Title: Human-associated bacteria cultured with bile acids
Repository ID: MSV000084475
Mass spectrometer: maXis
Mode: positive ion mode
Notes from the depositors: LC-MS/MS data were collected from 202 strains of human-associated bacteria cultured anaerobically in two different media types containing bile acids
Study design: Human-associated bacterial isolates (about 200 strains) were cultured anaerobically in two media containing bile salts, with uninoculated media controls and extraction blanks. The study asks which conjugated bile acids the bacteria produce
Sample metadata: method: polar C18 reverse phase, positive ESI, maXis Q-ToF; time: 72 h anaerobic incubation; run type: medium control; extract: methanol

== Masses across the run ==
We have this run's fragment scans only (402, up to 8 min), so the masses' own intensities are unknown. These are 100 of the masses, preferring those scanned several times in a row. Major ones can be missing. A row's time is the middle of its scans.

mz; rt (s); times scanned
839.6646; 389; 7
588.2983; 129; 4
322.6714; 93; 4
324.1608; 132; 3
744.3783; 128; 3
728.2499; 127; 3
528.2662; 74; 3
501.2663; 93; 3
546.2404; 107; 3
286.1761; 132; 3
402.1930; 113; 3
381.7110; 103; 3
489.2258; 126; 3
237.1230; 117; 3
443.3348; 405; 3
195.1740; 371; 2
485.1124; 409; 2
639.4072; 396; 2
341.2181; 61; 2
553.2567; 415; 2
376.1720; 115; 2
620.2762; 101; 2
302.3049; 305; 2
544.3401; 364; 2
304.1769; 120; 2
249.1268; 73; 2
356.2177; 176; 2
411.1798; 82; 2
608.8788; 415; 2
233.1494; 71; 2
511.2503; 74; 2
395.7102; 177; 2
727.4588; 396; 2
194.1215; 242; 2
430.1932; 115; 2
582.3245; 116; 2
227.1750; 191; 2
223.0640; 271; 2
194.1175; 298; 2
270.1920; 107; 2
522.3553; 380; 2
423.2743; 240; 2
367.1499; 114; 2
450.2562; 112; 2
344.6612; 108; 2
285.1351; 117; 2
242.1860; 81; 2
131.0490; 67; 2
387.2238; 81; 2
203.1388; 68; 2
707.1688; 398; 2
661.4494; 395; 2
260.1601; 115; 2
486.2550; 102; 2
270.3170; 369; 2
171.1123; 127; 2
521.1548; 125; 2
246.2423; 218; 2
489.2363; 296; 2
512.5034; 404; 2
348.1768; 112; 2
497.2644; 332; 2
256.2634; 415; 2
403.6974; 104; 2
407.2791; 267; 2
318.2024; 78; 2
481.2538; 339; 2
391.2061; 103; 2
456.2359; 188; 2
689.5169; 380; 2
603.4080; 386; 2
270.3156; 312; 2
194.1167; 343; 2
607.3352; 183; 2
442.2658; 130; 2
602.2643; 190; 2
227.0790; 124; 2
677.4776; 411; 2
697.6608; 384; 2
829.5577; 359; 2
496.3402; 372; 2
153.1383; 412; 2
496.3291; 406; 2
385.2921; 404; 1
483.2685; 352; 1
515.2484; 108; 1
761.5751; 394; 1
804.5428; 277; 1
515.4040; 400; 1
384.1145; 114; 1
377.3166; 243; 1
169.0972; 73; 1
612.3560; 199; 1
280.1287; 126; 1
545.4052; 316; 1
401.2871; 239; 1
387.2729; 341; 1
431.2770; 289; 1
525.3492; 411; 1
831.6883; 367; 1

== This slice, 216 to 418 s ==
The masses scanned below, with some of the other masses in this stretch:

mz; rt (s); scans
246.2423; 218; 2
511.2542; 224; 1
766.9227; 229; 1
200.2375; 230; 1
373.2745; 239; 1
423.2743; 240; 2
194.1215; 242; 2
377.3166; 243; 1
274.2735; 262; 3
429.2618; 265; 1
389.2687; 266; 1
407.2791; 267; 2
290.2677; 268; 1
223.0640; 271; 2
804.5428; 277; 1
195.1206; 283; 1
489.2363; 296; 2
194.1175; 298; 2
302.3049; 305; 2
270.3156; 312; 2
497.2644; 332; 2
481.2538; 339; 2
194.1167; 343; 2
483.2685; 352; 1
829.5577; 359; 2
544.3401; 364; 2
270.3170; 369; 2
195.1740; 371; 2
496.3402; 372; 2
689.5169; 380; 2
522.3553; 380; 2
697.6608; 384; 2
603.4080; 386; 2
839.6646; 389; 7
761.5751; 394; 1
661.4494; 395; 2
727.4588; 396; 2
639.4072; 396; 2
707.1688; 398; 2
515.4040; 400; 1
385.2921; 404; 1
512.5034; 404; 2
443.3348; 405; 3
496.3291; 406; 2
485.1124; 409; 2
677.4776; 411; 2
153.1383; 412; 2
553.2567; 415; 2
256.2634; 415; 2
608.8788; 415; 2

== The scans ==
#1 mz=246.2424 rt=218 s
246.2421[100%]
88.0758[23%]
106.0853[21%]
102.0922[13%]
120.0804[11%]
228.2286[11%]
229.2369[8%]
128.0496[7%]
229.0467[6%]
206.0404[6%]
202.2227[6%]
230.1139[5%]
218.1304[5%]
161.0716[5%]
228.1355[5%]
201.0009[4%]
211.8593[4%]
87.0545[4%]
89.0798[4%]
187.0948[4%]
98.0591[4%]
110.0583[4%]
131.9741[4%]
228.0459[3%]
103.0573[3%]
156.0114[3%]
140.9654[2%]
Assigned ions: 106.0853 C4H12NO2+, 102.0922 C5H12NO+, 88.0758 C4H10NO+. Best ion formula, uncertain: C14H32NO2+.

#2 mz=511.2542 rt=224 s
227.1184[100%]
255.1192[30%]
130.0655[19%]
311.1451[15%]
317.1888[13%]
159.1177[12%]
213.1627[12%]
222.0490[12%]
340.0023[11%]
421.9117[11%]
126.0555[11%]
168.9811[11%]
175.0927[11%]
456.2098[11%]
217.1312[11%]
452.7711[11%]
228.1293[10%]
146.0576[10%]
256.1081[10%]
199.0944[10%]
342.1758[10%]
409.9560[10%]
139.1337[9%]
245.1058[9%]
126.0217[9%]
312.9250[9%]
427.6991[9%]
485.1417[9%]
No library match. Formula: undetermined. Small ions: 159.1177 C12H15+, 130.0655 C9H8N+, 126.0555 C6H8NO2+.

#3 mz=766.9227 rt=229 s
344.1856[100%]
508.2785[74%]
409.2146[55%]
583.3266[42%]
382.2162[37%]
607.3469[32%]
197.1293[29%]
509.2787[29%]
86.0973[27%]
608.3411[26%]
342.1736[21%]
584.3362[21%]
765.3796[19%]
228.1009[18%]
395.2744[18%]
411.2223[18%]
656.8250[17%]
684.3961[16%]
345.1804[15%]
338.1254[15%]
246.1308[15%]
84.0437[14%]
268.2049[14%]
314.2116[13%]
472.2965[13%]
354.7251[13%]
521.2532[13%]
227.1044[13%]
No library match. Formula: undetermined. Small ions: 86.0973 C5H12N+, 84.0437 C4H6NO+.

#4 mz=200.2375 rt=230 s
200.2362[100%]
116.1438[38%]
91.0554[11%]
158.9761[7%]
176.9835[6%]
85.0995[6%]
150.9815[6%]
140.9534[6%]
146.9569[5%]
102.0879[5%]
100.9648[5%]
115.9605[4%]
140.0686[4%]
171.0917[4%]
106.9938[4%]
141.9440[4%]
Best ion formula, uncertain: C13H30N+.

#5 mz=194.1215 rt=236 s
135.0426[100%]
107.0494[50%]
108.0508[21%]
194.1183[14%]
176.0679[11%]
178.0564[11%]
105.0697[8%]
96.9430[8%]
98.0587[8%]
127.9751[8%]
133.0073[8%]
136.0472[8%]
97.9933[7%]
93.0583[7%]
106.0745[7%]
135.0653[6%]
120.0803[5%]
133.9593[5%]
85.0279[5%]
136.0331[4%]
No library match. Formula: undetermined.

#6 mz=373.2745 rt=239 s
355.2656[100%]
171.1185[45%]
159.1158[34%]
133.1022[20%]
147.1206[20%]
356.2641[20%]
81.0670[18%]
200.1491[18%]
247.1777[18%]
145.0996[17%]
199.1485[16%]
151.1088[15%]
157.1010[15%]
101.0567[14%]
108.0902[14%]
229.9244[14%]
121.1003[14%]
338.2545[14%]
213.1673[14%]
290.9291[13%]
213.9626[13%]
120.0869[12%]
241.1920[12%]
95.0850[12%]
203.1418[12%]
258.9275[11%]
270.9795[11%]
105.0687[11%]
Fragments: 199.1485 C15H19+, 157.1010 C12H13+, 121.1003 C9H13+, 95.0850 C7H11+. Ion formula C24H37O3+; adduct and structure open. Some main peaks are unassigned, so the spectrum may be mixed.

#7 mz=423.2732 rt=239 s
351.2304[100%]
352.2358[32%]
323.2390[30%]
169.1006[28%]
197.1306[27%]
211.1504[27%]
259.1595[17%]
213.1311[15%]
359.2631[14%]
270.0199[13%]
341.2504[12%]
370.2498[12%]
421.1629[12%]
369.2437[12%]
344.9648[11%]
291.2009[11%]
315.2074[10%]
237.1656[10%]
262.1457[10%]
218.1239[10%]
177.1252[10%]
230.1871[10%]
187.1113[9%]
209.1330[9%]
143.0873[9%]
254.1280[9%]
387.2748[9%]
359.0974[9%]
Ion formula C24H39O6+; adduct and structure open.

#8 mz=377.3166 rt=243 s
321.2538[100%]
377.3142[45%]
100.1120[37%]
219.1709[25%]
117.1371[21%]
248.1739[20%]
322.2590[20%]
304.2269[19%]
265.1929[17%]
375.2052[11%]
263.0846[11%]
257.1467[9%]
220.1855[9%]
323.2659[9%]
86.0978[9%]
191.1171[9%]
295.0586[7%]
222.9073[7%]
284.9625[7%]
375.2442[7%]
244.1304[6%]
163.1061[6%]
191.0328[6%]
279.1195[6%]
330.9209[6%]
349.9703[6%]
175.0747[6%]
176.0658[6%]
C23H41N2O2+; most likely C23H40N2O2 as [M+H]+. No structure assigned. Estimated probability 0.79.
Candidates for C23H40N2O2 [M+H]+, with the chance of each:
CC(C)(C)c1cc(CCC(=O)NCCCCCCN)cc(C(C)(C)C)c1O, p=21%
other, p=79%

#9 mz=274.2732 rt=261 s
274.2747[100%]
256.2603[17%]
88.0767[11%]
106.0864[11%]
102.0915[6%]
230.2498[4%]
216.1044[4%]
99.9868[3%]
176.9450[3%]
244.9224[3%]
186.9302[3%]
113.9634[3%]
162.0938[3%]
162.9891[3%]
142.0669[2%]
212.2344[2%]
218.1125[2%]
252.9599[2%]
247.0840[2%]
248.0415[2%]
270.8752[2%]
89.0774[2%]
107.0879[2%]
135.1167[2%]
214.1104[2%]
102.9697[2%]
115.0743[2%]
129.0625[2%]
Assigned product ions: 135.1167 C10H15+, 106.0864 C4H12NO2+, 102.0915 C5H12NO+. Ion formula C16H36NO2+; adduct and structure open.

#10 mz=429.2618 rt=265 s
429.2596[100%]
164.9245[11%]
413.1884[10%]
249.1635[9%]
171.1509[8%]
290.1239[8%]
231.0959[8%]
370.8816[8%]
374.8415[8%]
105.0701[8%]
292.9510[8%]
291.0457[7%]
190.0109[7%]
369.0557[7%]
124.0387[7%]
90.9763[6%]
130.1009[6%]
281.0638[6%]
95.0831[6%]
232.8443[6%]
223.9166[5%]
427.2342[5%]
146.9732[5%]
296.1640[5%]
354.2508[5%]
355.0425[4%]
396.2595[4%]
Best ion formula, uncertain: C24H38NaO5+. This scan alone may not settle the call.

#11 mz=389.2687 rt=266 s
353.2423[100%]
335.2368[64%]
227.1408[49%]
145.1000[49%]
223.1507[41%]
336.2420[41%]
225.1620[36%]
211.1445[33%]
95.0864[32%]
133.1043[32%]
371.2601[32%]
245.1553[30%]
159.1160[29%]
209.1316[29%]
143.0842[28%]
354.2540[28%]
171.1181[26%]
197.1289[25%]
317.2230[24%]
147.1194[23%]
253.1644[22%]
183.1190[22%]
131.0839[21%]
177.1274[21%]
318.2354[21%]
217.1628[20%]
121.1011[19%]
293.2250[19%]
Assigned product ions: 335.2368 C24H31O+, 95.0864 C7H11+. Ion formula C24H37O4+; adduct and structure open.

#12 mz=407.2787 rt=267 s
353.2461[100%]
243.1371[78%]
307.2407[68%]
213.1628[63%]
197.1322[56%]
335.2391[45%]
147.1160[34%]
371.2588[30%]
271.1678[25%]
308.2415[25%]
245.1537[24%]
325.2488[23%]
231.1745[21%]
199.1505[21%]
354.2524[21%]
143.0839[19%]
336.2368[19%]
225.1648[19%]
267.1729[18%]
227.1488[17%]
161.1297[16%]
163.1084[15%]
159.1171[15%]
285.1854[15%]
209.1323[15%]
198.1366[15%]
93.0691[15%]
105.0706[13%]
Assigned ions: 353.2461 C24H33O2+, 307.2407 C23H31+, 213.1628 C16H21+. [M+H]+ of C24H38O5, probably 3-alpha-7-beta-12-keto, CC(CCC(=O)O)C1CCC2C3C(O)CC4CC(O)CCC4(C)C3CC(=O)C12C. Estimated probability 0.79.
Candidates for C24H38O5 [M+H]+, with the chance of each:
3-alpha-7-beta-12-keto, CC(CCC(=O)O)C1CCC2C3C(O)CC4CC(O)CCC4(C)C3CC(=O)C12C, p=79%
CC(CCC(=O)O)C1CC(=O)C2C3CCC4CC(O)CCC4(C)C3CC(O)C12C, p=3%
other, p=18%

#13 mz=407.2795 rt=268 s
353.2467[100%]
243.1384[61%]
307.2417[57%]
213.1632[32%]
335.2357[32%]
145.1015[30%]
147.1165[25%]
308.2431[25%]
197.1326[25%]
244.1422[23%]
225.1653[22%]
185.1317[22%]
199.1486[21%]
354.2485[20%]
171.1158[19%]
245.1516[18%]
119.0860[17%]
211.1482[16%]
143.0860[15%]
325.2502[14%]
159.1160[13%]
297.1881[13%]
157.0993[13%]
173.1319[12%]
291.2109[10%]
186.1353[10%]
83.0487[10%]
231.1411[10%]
Assigned ions: 353.2467 C24H33O2+, 335.2357 C24H31O+, 307.2417 C23H31+, 213.1632 C16H21+, 147.1165 C11H15+, 145.1015 C11H13+. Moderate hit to 3-alpha-7-beta-12-keto, CC(CCC(=O)O)C1CCC2C3C(O)CC4CC(O)CCC4(C)C3CC(=O)C12C; C24H38O5 as [M+H]+. The formula is firmer than the structure.

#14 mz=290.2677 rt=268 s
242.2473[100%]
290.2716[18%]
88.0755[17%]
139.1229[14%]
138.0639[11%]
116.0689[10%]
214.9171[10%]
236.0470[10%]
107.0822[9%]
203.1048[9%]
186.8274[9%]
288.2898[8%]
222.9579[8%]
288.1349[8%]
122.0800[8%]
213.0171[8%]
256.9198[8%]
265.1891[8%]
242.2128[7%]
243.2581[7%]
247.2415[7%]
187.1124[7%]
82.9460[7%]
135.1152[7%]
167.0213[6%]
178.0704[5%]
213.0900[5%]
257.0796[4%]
Ion formula C16H36NO3+; adduct and structure open. This scan alone may not settle the call. Estimated probability 0.96.

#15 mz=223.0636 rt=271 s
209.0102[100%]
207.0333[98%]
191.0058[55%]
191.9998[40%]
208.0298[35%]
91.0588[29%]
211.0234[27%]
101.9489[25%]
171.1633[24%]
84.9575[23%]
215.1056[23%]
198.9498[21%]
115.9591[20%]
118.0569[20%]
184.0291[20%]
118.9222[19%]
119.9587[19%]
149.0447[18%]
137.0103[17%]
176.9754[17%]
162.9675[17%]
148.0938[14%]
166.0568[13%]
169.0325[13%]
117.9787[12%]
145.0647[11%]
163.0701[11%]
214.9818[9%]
Best ion formula, uncertain: C9H19S3+. This scan alone may not settle the call. Some main peaks are unassigned, so the spectrum may be mixed.

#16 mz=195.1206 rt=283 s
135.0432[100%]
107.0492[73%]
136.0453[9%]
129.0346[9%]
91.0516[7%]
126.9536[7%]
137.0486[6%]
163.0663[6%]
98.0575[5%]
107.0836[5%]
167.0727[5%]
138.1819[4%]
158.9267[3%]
Ion formula C11H16NO2+; adduct and structure open. What was isolated is the M+1 isotope of that ion. Estimated probability 0.97.

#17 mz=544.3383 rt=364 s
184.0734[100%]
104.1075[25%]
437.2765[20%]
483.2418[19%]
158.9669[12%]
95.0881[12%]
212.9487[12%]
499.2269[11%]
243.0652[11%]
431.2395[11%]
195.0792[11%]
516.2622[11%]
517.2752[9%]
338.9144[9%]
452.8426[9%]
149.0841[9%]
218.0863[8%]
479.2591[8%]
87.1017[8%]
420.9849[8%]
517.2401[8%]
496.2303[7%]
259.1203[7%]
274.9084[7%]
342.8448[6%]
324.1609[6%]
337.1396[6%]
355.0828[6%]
Assigned product ions: 243.0652 C14H11O4+, 195.0792 C7H16O4P+, 184.0734 C5H15NO4P+, 104.1075 C5H14NO+. [M+H]+ of LPC 20:4, C28H50NO7P (rule-based lipid annotation).

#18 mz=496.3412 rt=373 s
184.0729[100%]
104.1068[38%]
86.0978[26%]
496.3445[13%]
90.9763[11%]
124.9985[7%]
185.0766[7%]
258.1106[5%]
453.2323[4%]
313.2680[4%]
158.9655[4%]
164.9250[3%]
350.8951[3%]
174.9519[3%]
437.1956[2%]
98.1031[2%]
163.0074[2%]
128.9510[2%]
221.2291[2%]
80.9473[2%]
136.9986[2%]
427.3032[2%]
Assigned ions: 258.1106 C8H21NO6P+, 184.0729 C5H15NO4P+, 104.1068 C5H14NO+. [M+H]+ of LPC 16:0, C24H50NO7P (rule-based lipid annotation). The spectrum gives chain length, not branching or attachment site.

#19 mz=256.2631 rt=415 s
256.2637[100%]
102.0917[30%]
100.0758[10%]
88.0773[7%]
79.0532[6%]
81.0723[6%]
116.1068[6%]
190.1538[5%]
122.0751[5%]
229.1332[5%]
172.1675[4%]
Assigned product ions: 102.0917 C5H12NO+, 100.0758 C5H10NO+. C16H34NO+; most likely C16H33NO as [M+H]+. No structure assigned. Estimated probability 0.97.

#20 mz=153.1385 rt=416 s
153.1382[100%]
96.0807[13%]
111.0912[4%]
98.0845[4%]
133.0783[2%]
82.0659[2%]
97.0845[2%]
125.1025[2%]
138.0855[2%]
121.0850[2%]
Assigned product ions: 111.0912 C6H11N2+, 96.0807 C6H10N+, 82.0659 C5H8N+. Ion formula C9H17N2+; adduct and structure open. Estimated probability 1.00. Likely class: Azepanes.

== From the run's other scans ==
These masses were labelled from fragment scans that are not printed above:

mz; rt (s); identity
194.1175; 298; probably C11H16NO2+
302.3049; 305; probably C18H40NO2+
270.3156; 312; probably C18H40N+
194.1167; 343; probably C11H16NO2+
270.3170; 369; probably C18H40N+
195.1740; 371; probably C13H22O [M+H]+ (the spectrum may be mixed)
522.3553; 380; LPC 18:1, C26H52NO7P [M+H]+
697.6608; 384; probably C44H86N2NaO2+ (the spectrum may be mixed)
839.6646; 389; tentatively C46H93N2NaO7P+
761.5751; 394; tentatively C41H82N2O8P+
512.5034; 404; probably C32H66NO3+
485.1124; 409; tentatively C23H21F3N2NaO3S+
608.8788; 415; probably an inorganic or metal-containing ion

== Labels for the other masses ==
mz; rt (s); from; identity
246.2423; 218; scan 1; tentatively C14H32NO2+
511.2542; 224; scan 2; no label
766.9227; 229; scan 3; no label
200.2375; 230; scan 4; tentatively C13H30N+
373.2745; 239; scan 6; probably C24H37O3+ (the spectrum may be mixed)
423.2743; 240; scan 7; probably C24H39O6+
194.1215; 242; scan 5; no label
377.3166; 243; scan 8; probably C23H40N2O2 [M+H]+
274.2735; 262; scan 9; probably C16H36NO2+
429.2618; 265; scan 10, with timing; probably [M+Na]+ of the molecule that gives 407.2791 (likely 3-alpha-7-beta-12-keto)
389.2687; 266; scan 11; probably C24H37O4+
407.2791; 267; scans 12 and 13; likely 3-alpha-7-beta-12-keto, C24H38O5 [M+H]+
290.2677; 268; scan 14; probably C16H36NO3+
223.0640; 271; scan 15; tentatively C9H19S3+ (the spectrum may be mixed)
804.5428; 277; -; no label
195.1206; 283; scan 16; perhaps an isotope peak of C11H16NO2+
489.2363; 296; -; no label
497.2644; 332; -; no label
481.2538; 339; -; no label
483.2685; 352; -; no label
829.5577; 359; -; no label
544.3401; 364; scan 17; LPC 20:4, C28H50NO7P [M+H]+
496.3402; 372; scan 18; LPC 16:0, C24H50NO7P [M+H]+
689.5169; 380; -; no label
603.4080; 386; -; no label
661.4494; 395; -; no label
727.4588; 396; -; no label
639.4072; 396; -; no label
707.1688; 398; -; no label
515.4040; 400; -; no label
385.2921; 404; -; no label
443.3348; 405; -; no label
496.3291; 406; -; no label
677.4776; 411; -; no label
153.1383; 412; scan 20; C9H17N2+
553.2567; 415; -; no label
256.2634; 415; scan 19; probably C16H33NO [M+H]+

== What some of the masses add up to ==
- At 267 s, 2 masses probably come from one molecule, likely 3-alpha-7-beta-12-keto (C24H38O5): 407.2791 [M+H]+ and 429.2618 [M+Na]+.